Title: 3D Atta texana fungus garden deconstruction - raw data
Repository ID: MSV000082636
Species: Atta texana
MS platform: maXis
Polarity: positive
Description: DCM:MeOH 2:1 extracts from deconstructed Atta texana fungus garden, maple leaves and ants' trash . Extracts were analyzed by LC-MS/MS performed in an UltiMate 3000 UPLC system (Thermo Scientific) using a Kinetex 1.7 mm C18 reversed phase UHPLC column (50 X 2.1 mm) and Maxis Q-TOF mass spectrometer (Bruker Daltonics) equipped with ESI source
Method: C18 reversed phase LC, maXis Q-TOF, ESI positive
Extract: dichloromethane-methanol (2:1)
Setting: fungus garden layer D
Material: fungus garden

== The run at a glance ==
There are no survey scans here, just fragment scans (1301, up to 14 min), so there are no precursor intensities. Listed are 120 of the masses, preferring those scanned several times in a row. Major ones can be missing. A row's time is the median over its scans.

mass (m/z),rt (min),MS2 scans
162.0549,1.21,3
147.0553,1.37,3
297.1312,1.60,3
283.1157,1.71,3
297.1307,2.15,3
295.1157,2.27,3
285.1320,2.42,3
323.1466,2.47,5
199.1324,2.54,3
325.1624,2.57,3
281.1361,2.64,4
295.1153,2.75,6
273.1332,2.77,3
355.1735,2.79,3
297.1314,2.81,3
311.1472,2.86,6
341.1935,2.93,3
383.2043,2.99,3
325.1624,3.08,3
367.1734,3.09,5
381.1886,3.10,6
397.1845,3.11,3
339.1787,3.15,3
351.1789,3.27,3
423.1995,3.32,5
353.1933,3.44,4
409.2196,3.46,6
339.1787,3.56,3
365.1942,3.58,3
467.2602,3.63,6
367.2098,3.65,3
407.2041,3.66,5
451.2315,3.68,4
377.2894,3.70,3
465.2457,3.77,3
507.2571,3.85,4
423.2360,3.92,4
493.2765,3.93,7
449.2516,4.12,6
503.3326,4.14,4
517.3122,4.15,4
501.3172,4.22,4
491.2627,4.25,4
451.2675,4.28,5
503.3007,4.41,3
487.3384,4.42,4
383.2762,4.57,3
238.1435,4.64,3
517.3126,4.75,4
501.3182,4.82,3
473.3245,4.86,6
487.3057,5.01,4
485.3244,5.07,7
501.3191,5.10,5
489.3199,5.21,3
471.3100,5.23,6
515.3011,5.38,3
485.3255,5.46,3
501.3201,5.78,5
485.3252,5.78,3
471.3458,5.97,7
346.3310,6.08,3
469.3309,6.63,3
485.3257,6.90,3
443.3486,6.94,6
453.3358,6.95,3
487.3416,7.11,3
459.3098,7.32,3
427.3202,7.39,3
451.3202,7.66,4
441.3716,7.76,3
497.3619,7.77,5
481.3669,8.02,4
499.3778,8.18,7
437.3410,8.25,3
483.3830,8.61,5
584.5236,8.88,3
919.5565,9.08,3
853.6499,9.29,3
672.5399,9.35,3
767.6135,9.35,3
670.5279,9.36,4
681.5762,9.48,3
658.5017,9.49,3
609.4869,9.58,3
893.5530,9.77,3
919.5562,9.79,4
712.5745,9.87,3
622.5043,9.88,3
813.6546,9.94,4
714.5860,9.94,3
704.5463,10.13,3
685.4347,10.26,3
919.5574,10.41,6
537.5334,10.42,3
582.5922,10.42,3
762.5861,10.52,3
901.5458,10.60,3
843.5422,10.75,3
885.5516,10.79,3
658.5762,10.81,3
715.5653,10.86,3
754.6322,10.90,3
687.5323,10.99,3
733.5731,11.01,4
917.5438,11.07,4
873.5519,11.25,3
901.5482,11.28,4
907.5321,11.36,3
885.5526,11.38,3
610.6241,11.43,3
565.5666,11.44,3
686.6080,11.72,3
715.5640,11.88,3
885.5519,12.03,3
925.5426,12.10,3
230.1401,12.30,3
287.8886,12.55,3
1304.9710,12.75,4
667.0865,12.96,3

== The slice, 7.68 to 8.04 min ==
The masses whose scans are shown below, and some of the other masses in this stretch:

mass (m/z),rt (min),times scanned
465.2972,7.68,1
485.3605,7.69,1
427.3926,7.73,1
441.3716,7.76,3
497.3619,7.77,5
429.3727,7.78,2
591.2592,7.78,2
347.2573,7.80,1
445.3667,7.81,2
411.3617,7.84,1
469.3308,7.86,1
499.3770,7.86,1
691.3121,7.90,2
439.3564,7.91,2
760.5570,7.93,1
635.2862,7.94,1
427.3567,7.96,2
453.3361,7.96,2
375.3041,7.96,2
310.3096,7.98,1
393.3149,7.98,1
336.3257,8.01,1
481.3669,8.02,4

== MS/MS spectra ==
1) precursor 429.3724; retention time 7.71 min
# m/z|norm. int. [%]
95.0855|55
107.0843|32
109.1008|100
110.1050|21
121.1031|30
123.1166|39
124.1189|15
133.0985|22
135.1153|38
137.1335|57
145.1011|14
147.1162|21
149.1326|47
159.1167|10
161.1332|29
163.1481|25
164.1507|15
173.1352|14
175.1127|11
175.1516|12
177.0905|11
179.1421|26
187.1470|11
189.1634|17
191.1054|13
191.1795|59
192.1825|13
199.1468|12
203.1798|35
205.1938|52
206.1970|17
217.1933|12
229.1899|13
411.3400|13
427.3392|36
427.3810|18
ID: Ion formula C29H49O2+; adduct and structure open.
Peak formulas, by exact mass:
  95.0855 C7H11+
  109.1008 C8H13+
  123.1166 C9H15+
  147.1162 C11H15+
  149.1326 C11H17+
  159.1167 C12H15+
  161.1332 C12H17+
  163.1481 C12H19+
  177.0905 C11H13O2+
  179.1421 C12H19O+
  187.1470 C14H19+
  189.1634 C14H21+
  191.1795 C14H23+
  203.1798 C15H23+

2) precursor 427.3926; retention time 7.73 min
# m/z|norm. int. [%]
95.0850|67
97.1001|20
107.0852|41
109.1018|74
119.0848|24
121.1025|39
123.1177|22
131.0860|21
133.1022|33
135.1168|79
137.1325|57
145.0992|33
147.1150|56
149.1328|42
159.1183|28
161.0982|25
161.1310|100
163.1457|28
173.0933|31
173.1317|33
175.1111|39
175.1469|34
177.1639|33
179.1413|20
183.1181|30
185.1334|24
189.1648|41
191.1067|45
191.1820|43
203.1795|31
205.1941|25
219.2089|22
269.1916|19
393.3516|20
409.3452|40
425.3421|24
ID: Ion formula C30H51O+; adduct and structure open.

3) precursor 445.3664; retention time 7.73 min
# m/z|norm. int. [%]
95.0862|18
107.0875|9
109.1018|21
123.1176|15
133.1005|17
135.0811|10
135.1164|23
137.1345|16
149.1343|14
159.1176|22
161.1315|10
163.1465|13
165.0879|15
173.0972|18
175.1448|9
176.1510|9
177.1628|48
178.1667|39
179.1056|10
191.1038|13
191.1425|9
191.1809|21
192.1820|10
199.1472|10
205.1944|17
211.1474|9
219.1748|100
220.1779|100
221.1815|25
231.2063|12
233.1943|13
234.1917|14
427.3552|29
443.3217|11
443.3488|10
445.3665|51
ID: Tentative composition C29H49O3+.

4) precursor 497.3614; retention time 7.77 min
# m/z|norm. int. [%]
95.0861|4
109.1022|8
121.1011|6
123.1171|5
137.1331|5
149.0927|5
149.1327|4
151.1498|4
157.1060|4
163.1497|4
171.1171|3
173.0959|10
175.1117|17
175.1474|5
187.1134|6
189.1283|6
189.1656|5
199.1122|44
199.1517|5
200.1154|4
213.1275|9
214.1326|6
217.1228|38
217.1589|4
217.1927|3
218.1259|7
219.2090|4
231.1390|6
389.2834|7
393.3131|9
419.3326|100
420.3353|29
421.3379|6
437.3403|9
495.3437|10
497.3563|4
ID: Ion formula C32H49O4+; adduct and structure open.
Peak formulas, by exact mass:
  95.0861 C7H11+
  123.1171 C9H15+
  137.1331 C10H17+
  149.1327 C11H17+
  173.0959 C12H13O+
  175.1117 C12H15O+
  175.1474 C13H19+
  199.1122 C14H15O+
  213.1275 C15H17O+
  217.1228 C14H17O2+
  217.1589 C15H21O+
  393.3131 C28H41O+
  419.3326 C30H43O+
  437.3403 C30H45O2+
  497.3563 C32H49O4+ precursor

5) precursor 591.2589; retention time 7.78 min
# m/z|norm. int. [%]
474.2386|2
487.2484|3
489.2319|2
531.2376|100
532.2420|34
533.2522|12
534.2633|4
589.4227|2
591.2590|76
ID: Ion C35H35N4O5+, likely [M+H]+ of C35H34N4O5; structure open. This scan alone may not settle the call.
Peak formulas, by exact mass:
  531.2376 C33H31N4O3+
  533.2522 C33H33N4O3+
  591.2590 C35H35N4O5+ precursor

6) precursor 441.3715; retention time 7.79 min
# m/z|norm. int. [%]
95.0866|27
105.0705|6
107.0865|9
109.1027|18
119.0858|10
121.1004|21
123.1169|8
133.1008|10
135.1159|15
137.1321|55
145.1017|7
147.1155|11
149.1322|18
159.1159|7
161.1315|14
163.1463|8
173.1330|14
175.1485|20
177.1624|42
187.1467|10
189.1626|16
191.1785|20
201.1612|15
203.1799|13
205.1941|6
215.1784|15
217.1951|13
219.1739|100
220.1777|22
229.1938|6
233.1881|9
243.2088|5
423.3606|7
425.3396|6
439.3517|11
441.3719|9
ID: Ion formula C30H49O2+; adduct and structure open. Likely class: Prenol lipids. This scan alone may not settle the call.
Peak formulas, by exact mass:
  105.0705 C8H9+
  119.0858 C9H11+
  123.1169 C9H15+
  137.1321 C10H17+
  149.1322 C11H17+
  159.1159 C12H15+
  161.1315 C12H17+
  173.1330 C13H17+
  175.1485 C13H19+
  189.1626 C14H21+
  191.1785 C14H23+
  203.1799 C15H23+
  205.1941 C15H25+
  215.1784 C16H23+
  217.1951 C16H25+
  219.1739 C15H23O+
  229.1938 C17H25+
  423.3606 C30H47O+
  425.3396 C29H45O2+
  441.3719 C30H49O2+ precursor
Chance of each structure for C30H48O2 [M+H]+:
  7% allobetulone, CC1(C)CCC23CCC4(C)C(CCC5C6(C)CCC(=O)C(C)(C)C6CCC54C)C2C1OC3
  4% Betulinaldehyde, C=C(C)C1CCC2(C=O)CCC3(C)C(CCC4C5(C)CCC(O)C(C)(C)C5CCC43C)C12
  3% CC1(C)CCC23CCC4(C)C(CCC5C6(C)C(=O)CCC(C)(C)C6CCC54C)C2C1OC3
  3% C=C(C=O)C1CCC2(C)CCC3(C)C(CCC4C5(C)CCC(O)C(C)(C)C5CCC43C)C12
  83% not listed

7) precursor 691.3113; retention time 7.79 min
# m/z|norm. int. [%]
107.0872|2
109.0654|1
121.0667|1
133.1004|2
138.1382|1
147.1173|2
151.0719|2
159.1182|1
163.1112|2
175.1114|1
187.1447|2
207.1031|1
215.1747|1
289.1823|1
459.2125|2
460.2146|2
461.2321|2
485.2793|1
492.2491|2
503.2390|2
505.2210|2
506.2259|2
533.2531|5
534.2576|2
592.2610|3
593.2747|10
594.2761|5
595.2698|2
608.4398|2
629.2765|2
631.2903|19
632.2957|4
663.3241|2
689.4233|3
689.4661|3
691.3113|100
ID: Neutral losses: C2H4O2 to 631.2903. By mass alone: 147.1173 C11H15+, 109.0654 C7H9O+.

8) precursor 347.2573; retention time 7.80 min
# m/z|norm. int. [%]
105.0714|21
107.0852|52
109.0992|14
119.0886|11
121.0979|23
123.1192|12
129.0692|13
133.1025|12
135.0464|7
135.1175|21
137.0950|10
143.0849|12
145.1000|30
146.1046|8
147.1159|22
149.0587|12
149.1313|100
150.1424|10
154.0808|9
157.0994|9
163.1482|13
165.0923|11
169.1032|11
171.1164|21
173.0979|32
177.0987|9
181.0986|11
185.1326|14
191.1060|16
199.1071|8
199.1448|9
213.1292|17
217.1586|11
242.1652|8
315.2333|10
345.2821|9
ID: Ion formula C22H35O3+; adduct and structure open. This scan alone may not settle the call.

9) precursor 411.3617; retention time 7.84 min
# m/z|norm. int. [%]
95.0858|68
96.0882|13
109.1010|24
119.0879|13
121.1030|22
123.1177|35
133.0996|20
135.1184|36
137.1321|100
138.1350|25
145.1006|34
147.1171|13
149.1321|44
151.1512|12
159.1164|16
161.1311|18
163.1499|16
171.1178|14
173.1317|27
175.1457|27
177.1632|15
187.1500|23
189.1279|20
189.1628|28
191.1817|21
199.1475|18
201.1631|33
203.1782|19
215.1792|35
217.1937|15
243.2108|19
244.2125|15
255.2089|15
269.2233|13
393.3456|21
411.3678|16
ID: Ion C29H47O+, likely [M+H]+ of C29H46O; structure open. Likely class: Steroids and steroid derivatives.
Peak formulas, by exact mass:
  95.0858 C7H11+
  109.1010 C8H13+
  123.1177 C9H15+
  137.1321 C10H17+
  147.1171 C11H15+
  149.1321 C11H17+
  159.1164 C12H15+
  173.1317 C13H17+
  177.1632 C13H21+
  189.1279 C13H17O+
  189.1628 C14H21+
  199.1475 C15H19+
  201.1631 C15H21+
  203.1782 C15H23+
  215.1792 C16H23+
  243.2108 C18H27+

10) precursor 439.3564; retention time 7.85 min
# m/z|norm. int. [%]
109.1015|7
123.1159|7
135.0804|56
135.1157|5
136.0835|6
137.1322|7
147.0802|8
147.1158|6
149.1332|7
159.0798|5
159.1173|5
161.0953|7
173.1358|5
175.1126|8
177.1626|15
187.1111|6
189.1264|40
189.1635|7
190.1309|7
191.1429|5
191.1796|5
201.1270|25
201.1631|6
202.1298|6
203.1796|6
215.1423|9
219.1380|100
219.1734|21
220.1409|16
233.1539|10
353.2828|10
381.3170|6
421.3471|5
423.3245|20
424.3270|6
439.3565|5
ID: Ion C30H47O2+, likely [M+H]+ of C30H46O2; structure open.
Peak formulas, by exact mass:
  109.1015 C8H13+
  123.1159 C9H15+
  135.0804 C9H11O+
  137.1322 C10H17+
  147.0802 C10H11O+
  147.1158 C11H15+
  149.1332 C11H17+
  159.0798 C11H11O+
  159.1173 C12H15+
  161.0953 C11H13O+
  187.1111 C13H15O+
  189.1264 C13H17O+
  189.1635 C14H21+
  191.1429 C13H19O+
  191.1796 C14H23+
  201.1270 C14H17O+
  201.1631 C15H21+
  203.1796 C15H23+
  215.1423 C15H19O+
  219.1380 C14H19O2+
  219.1734 C15H23O+
  233.1539 C15H21O2+
  353.2828 C25H37O+
  421.3471 C30H45O+
  423.3245 C29H43O2+
  439.3565 C30H47O2+ precursor

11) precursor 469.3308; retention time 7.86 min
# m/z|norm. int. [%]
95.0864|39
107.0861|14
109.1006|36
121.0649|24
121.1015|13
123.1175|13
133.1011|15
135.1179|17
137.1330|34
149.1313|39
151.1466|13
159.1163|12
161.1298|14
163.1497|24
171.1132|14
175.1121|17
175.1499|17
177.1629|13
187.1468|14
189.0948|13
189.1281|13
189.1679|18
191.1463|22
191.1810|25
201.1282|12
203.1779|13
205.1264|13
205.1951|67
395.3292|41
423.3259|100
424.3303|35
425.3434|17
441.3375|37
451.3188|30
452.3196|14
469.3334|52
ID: Ion formula C30H45O4+; adduct and structure open.
Peak formulas, by exact mass:
  95.0864 C7H11+
  107.0861 C8H11+
  109.1006 C8H13+
  121.0649 C8H9O+
  123.1175 C9H15+
  137.1330 C10H17+
  149.1313 C11H17+
  159.1163 C12H15+
  175.1121 C12H15O+
  177.1629 C13H21+
  189.1281 C13H17O+
  201.1282 C14H17O+
  205.1951 C15H25+
  395.3292 C28H43O+
  423.3259 C29H43O2+
  441.3375 C29H45O3+
  451.3188 C30H43O3+
  469.3334 C30H45O4+ precursor

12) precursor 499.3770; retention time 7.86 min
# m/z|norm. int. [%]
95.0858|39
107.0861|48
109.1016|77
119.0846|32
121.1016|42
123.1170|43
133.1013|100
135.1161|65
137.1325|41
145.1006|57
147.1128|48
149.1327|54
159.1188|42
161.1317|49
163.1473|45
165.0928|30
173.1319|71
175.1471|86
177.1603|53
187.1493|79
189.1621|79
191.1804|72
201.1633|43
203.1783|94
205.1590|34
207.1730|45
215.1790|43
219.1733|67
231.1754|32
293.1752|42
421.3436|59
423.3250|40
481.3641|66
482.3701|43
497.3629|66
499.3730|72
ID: Level 3: C32H50O4 | [M+H]+ | 2a-Acetoxy-3,22-stictandione or isomer | CC(=O)OC1CC2(C)C(CCC3(C)C2CCC2C4(C)CCC(C)(C)C(=O)C4CCC23C)C(C)(C)C1=O.
Peak formulas, by exact mass:
  95.0858 C7H11+
  107.0861 C8H11+
  109.1016 C8H13+
  119.0846 C9H11+
  123.1170 C9H15+
  137.1325 C10H17+
  149.1327 C11H17+
  161.1317 C12H17+
  163.1473 C12H19+
  173.1319 C13H17+
  175.1471 C13H19+
  201.1633 C15H21+
  203.1783 C15H23+
  205.1590 C14H21O+
  215.1790 C16H23+
  219.1733 C15H23O+
  499.3730 C32H51O4+ precursor

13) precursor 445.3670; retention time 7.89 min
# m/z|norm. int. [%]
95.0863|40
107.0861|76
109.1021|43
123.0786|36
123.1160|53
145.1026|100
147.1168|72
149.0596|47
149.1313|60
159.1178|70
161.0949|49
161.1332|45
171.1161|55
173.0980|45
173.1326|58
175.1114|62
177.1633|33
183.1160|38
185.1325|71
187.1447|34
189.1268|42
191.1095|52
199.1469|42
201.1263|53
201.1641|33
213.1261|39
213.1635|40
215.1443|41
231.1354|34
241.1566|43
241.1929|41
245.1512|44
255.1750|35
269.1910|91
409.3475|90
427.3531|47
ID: Tentative composition C29H49O3+. Likely class: Steroids and steroid derivatives.
Peak formulas, by exact mass:
  95.0863 C7H11+
  107.0861 C8H11+
  123.1160 C9H15+
  147.1168 C11H15+
  149.0596 C9H9O2+
  161.1332 C12H17+
  171.1161 C13H15+
  173.1326 C13H17+
  175.1114 C12H15O+
  177.1633 C13H21+
  183.1160 C14H15+
  185.1325 C14H17+
  189.1268 C13H17O+
  199.1469 C15H19+
  201.1263 C14H17O+
  201.1641 C15H21+
  213.1261 C15H17O+
  213.1635 C16H21+
  409.3475 C29H45O+
Chance of each structure for C29H48O3 [M+H]+:
  11% C=C1C(=CC=C2CCCC3(C)C2CCC3C(C)CCCCCC(C)(C)O)CC(O)CC1O
  7% C=C1C(O)CC(=CC=C2CCCC3(C)C2CCC3C(C)C(C)(C)CCC(C)(C)O)CC1O
  4% C=C1C(O)CC(=CC=C2CCCC3(C)C2CCC3C(C)C(CCCC)CCCO)CC1O
  4% C=C1C(O)CC(=CC=C2CCCC3(C)C2CCC3C(C)CCCC(O)(CC)CC)CC1O
  74% not listed

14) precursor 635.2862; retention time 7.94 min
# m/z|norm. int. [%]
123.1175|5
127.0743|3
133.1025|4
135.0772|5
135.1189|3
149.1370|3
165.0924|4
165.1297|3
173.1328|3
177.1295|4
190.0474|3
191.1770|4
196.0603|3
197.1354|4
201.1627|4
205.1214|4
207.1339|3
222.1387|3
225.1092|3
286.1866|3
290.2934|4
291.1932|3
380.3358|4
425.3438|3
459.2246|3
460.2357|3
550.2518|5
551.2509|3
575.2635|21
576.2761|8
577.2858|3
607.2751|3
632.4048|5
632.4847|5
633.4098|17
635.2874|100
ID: Tentative composition C37H39N4O6+. This scan alone may not settle the call.

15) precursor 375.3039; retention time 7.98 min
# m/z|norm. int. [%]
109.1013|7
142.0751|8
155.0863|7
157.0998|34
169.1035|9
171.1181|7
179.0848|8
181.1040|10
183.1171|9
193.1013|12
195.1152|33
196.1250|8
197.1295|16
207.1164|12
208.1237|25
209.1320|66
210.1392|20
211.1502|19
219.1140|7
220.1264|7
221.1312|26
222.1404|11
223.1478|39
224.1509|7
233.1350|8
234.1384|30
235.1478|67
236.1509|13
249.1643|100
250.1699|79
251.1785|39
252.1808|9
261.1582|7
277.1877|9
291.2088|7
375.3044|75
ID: Tentative composition C28H39+. This scan alone may not settle the call.
Peak formulas, by exact mass:
  109.1013 C8H13+
  155.0863 C12H11+
  179.0848 C14H11+
  183.1171 C14H15+
  193.1013 C15H13+
  207.1164 C16H15+
  208.1237 C16H16+•
  209.1320 C16H17+
  210.1392 C16H18+•
  221.1312 C17H17+
  222.1404 C17H18+•
  223.1478 C17H19+
  235.1478 C18H19+
  249.1643 C19H21+
  251.1785 C19H23+
  375.3044 C28H39+ precursor

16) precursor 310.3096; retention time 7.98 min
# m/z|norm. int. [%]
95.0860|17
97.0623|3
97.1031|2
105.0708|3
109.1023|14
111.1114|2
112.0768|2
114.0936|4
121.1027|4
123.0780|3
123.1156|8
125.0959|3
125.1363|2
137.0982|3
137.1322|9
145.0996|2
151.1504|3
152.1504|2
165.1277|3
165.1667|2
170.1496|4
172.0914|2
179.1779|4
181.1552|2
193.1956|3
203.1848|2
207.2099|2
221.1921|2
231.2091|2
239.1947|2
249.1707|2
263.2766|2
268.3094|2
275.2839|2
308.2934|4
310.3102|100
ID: Tentative composition C20H40NO+.

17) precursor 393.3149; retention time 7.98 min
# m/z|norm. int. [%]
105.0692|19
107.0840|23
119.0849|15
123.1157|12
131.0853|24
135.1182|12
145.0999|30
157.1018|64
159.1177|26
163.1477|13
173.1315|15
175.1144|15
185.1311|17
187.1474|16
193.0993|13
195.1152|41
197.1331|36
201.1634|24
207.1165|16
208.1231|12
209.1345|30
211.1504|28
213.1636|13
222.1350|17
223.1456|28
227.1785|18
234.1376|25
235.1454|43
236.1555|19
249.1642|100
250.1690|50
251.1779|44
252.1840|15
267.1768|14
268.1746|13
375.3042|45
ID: Tentative composition C28H41O+.

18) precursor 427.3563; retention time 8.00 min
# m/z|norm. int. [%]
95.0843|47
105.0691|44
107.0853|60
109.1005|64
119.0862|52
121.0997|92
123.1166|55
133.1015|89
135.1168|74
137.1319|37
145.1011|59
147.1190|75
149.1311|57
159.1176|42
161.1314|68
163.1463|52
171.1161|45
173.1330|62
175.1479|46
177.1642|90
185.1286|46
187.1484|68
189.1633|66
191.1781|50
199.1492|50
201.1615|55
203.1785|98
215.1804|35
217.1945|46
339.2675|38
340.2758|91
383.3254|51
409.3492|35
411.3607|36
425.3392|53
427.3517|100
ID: By mass alone: 173.1330 C13H17+, 171.1161 C13H15+, 137.1319 C10H17+, 123.1166 C9H15+, 119.0862 C9H11+, 109.1005 C8H13+, 107.0853 C8H11+, 105.0691 C8H9+.

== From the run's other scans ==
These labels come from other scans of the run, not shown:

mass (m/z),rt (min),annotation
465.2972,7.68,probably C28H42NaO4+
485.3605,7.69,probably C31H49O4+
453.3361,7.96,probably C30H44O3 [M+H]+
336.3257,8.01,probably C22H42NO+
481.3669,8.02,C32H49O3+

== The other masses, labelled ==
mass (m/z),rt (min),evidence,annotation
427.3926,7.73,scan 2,probably C30H51O+
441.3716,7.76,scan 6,probably C30H49O2+
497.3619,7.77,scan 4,C32H49O4+
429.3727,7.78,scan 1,C29H49O2+
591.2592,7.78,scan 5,probably C35H34N4O5 [M+H]+
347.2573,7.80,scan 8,probably C22H35O3+
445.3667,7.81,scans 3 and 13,tentatively C29H49O3+
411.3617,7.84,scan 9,probably C29H46O [M+H]+
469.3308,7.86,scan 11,C30H45O4+
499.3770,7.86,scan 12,"tentatively 2a-Acetoxy-3,22-stictandione or an isomer, C32H50O4 [M+H]+"
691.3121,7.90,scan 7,unknown
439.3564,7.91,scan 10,probably C30H46O2 [M+H]+
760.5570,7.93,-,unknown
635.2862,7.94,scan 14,tentatively C37H39N4O6+
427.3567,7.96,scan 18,unknown
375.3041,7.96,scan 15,tentatively C28H39+
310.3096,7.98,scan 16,tentatively C20H40NO+
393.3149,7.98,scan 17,tentatively C28H41O+